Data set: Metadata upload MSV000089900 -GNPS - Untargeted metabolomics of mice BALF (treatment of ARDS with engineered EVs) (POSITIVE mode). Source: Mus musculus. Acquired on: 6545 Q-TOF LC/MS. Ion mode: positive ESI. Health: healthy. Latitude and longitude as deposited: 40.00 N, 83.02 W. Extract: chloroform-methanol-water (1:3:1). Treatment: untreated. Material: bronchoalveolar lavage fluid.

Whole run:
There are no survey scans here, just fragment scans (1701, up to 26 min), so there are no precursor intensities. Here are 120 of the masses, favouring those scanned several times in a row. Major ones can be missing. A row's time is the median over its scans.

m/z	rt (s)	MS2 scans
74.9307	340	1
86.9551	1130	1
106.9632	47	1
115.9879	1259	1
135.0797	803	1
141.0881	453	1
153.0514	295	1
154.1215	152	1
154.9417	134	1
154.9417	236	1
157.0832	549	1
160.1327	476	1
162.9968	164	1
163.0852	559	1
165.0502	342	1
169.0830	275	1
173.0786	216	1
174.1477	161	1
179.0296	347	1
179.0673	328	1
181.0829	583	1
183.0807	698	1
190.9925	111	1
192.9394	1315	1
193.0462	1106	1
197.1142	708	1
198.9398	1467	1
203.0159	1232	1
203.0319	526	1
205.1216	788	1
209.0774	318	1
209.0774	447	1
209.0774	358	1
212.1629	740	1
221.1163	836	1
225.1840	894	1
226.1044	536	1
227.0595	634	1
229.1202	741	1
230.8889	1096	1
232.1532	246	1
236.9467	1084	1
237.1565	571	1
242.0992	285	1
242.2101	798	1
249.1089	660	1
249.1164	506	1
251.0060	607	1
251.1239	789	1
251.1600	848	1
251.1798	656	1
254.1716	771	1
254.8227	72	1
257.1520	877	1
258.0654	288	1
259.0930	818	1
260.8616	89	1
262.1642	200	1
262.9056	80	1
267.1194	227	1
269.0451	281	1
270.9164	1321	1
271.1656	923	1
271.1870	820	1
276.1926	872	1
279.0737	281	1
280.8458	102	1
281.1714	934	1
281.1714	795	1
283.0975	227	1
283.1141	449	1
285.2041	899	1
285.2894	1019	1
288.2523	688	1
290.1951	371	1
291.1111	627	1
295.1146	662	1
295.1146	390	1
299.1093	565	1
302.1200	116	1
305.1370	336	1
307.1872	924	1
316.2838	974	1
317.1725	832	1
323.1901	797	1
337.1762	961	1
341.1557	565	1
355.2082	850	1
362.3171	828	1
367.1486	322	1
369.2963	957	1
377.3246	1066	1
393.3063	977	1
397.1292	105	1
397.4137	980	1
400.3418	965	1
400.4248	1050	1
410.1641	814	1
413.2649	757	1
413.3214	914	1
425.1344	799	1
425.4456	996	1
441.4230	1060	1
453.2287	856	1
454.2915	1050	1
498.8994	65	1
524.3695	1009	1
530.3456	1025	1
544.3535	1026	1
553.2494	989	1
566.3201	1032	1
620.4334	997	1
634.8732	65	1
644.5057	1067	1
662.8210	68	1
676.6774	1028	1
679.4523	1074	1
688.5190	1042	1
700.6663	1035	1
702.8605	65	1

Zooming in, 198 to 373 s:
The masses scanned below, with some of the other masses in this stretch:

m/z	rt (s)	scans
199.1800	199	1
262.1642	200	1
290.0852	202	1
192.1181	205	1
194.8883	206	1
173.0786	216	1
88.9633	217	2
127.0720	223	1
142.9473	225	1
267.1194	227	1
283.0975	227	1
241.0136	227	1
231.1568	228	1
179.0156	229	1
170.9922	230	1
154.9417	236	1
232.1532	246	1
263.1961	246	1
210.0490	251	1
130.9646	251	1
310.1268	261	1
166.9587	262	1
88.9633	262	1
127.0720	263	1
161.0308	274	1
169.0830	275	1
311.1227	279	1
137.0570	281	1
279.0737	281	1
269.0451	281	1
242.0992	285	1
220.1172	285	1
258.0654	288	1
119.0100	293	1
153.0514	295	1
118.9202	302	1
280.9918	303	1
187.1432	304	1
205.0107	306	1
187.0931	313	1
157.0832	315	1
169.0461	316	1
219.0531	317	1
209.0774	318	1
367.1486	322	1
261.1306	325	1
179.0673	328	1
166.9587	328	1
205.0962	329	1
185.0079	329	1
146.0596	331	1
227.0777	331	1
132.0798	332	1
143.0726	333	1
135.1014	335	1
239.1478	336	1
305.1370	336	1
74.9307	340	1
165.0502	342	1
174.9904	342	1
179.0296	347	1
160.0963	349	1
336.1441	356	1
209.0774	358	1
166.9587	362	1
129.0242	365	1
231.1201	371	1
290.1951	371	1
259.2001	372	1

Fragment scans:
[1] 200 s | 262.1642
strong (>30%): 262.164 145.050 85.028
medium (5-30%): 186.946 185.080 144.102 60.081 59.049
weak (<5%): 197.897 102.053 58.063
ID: CAR 5:0;O, C12H23NO5, [M+H]+; acylcarnitine by its class-specific fragments.
Peak formulas, by exact mass: 262.164 = C12H24NO5+ precursor | 185.080 = C9H13O4+ | 145.050 = C6H9O4+ | 144.102 = C7H14NO2+ | 85.028 = C4H5O2+ | 60.081 = C3H10N+ | 59.049 = C3H7O+

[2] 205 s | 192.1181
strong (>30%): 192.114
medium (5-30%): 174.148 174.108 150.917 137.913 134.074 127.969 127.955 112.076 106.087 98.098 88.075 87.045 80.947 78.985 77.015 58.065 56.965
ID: Mass differences fit H2O to 174.108. Formula: undetermined. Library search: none.

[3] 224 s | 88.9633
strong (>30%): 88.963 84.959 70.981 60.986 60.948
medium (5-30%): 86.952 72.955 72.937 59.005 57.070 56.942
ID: Likely inorganic or metal-containing ion.

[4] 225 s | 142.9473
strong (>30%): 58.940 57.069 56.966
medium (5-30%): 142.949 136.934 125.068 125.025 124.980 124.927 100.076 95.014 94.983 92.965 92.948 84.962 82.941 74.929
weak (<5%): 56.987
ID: Likely inorganic or metal-containing ion.

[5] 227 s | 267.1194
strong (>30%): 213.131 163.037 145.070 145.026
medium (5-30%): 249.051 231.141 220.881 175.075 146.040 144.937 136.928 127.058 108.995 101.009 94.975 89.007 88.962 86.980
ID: Tentative composition C12H20NaO5+. This ion alone may not settle the call. Much of the strong signal is not assigned to this ion.

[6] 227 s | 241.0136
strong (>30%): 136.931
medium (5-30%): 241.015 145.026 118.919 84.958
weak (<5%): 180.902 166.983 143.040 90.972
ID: Likely inorganic or metal-containing ion.

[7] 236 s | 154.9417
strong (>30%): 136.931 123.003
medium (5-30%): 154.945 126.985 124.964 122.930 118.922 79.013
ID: Likely inorganic or metal-containing ion. This scan alone may not settle the call.

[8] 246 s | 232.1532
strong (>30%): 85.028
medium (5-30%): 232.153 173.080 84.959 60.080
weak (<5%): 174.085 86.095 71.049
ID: [M]+ of CAR 4:0, C11H22NO4; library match, given at the level the spectrum supports. (acylcarnitine).
Peak formulas, by exact mass: 232.153 = C11H22NO4+ precursor | 173.080 = C8H13O4+ (loss of C3H9N) | 85.028 = C4H5O2+ | 71.049 = C4H7O+ | 60.080 = C3H10N+

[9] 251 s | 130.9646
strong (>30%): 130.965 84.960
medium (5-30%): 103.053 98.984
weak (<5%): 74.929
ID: Likely inorganic or metal-containing ion.

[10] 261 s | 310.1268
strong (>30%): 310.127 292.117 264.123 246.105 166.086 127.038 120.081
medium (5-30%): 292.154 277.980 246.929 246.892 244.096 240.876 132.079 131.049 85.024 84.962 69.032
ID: Ion formula C15H20NO6+; adduct and structure open. Likely class: Carboxylic acids and derivatives.
Peak formulas, by exact mass: 310.127 = C15H20NO6+ precursor | 292.117 = C15H18NO5+ (loss of H2O) | 264.123 = C14H18NO4+ (loss of CH2O2) | 244.096 = C14H14NO3+ | 166.086 = C9H12NO2+ | 132.079 = C9H10N+ | 131.049 = C9H7O+ | 127.038 = C6H7O3+ | 120.081 = C8H10N+

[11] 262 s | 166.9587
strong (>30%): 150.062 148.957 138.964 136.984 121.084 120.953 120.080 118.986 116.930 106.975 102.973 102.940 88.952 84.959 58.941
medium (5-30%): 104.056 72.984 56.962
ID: Likely inorganic or metal-containing ion.

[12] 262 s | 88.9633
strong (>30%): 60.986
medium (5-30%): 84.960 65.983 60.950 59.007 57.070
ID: Likely inorganic or metal-containing ion.

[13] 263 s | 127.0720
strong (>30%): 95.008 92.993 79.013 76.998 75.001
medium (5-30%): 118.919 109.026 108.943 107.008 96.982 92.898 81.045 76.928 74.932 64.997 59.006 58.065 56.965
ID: Formula: undetermined. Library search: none.

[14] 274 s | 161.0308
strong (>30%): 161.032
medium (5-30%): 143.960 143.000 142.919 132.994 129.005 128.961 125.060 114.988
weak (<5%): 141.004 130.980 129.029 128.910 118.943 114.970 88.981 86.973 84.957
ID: Mass differences fit CH4O to 129.005. Formula: undetermined. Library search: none.

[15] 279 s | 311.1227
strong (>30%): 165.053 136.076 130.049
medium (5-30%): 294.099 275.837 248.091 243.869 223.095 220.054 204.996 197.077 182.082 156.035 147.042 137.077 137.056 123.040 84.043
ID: [M+H]+ of C14H18N2O6. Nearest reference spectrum Glutamyltyrosine, NC(CCC(O)=NC(Cc1ccc(O)cc1)C(=O)O)C(=O)O; the fit is partial, so an isomer is as likely. Belongs to Carboxylic acids and derivatives.
Peak formulas, by exact mass: 248.091 = C13H14NO4+ (loss of CH5NO2) | 182.082 = C12H10N2+• | 165.053 = C9H9O3+ | 136.076 = C8H10NO+ | 130.049 = C5H8NO3+ | 123.040 = C2H7N2O4+

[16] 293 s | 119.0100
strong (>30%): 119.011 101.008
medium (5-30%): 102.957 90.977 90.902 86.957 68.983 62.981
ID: Likely inorganic or metal-containing ion. This scan alone may not settle the call.

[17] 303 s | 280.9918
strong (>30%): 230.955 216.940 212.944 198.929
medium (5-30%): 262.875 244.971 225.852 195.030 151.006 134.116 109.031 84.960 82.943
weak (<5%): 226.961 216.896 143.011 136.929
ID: Likely inorganic or metal-containing ion.

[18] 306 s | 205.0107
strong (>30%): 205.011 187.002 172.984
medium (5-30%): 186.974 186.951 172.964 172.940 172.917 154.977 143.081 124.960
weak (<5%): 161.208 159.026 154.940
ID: Likely inorganic or metal-containing ion. This scan alone may not settle the call.

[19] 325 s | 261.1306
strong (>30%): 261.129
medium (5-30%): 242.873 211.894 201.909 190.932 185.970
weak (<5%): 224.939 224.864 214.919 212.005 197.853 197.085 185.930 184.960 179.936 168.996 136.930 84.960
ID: Tentative composition C10H22NaO6+. This ion alone may not settle the call.

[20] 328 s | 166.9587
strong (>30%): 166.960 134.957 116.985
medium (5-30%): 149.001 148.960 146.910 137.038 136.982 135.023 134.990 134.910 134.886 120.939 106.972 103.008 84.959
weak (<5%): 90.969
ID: Likely inorganic or metal-containing ion.

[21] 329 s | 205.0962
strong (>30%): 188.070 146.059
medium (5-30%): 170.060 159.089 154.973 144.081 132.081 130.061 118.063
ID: C11H12N2O2, seen as [M+H]+. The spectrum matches Tryptophan, NC(Cc1c[nH]c2ccccc12)C(=O)O (MSI level 2). The spectrum does not separate it from O=C(O)CNCc1c[nH]c2ccccc12. Class: Organoheterocyclic compounds / Indoles and derivatives.
Peak formulas, by exact mass: 188.070 = C11H10NO2+ (loss of NH3) | 146.059 = C9H8NO+ (loss of C2H5NO) | 144.081 = C10H10N+ (loss of CH3NO2) | 132.081 = C9H10N+ (loss of C2H3NO2)

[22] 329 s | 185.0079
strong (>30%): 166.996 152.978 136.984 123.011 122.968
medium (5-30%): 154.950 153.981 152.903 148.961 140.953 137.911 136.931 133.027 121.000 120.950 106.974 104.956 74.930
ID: Likely inorganic or metal-containing ion.

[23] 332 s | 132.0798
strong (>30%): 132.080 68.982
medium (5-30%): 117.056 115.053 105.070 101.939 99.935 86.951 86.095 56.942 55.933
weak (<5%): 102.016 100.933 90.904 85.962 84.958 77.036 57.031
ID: Ion formula C9H10N+; adduct and structure open.

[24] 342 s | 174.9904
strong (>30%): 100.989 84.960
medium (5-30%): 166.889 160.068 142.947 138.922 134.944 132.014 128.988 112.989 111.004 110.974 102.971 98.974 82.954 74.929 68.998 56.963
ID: Mass differences fit CH2O2 + H2O to 110.974, C2H2O3 to 100.989. Formula: undetermined. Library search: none.

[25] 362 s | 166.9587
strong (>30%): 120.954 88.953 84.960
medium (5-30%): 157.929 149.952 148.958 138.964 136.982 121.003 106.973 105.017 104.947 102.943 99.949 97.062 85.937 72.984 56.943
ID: Likely inorganic or metal-containing ion.

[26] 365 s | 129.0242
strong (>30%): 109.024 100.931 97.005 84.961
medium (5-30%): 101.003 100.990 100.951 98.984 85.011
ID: Likely inorganic or metal-containing ion.

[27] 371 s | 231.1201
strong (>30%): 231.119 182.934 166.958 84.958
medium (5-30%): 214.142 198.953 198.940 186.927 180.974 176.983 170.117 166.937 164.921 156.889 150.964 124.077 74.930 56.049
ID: Tentative composition C9H20NaO5+. This ion alone may not settle the call. Much of the strong signal is not assigned to this ion.

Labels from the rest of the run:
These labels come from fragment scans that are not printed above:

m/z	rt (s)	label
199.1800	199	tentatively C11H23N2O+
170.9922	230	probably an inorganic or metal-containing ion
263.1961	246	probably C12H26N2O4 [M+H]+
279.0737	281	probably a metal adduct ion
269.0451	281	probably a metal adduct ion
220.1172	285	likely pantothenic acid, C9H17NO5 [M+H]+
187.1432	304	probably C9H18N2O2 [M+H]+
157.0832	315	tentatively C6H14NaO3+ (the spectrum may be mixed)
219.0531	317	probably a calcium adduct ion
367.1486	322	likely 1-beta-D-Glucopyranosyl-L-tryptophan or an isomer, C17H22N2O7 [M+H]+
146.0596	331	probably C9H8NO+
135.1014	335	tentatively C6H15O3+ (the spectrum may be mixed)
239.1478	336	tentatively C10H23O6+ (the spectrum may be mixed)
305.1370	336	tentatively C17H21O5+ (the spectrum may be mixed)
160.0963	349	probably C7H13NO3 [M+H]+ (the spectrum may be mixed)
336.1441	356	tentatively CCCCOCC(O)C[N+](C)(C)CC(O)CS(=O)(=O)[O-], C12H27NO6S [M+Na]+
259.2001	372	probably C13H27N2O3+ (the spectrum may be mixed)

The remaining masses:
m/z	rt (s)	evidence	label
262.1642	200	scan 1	CAR 5:0;O, C12H23NO5 [M+H]+
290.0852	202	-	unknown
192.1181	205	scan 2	unknown
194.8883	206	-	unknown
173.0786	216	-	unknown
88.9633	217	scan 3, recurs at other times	probably an inorganic or metal-containing ion (perhaps background, or a peak's tail)
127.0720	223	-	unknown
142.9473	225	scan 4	probably an inorganic or metal-containing ion
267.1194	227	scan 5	tentatively C12H20NaO5+ (the spectrum may be mixed)
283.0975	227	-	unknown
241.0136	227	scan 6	probably an inorganic or metal-containing ion
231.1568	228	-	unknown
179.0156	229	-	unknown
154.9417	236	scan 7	probably an inorganic or metal-containing ion
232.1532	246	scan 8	putatively CAR 4:0, C11H22NO4 [M]+
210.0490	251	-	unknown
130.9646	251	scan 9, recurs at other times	probably an inorganic or metal-containing ion (perhaps background, or a peak's tail)
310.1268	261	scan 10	C15H20NO6+
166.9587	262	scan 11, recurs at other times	probably an inorganic or metal-containing ion (perhaps background, or a peak's tail)
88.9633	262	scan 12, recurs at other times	probably an inorganic or metal-containing ion (perhaps background, or a peak's tail)
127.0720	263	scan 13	unknown
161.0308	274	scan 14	unknown
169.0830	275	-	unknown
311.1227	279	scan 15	tentatively Glutamyltyrosine or an isomer, C14H18N2O6 [M+H]+
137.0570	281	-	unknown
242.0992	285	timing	probably [M+Na]+ of the molecule that gives 220.1172 (likely pantothenic acid)
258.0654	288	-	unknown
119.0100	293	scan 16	probably an inorganic or metal-containing ion
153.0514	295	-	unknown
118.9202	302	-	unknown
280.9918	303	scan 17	probably an inorganic or metal-containing ion
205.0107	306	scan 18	probably an inorganic or metal-containing ion
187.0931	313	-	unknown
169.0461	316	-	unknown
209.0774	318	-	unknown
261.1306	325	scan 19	tentatively C10H22NaO6+
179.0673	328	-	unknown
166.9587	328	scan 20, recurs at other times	probably an inorganic or metal-containing ion (perhaps background, or a peak's tail)
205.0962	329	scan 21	putatively Tryptophan or an isomer, C11H12N2O2 [M+H]+
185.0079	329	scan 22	probably an inorganic or metal-containing ion
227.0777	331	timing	probably [M+Na]+ of the molecule that gives 205.0962 (putatively Tryptophan or an isomer)
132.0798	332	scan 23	probably C9H10N+
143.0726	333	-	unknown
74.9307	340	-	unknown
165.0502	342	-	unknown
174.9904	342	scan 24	unknown
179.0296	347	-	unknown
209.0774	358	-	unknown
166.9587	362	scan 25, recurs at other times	probably an inorganic or metal-containing ion (perhaps background, or a peak's tail)
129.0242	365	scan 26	probably an inorganic or metal-containing ion
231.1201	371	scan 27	tentatively C9H20NaO5+ (the spectrum may be mixed)
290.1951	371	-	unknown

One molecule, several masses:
- At 285 s, 2 masses probably come from one molecule, likely pantothenic acid (C9H17NO5): 220.1172 [M+H]+ and 242.0992 [M+Na]+.
- At 329 s, 2 masses probably come from one molecule, putatively Tryptophan or an isomer (C11H12N2O2): 205.0962 [M+H]+ and 227.0777 [M+Na]+.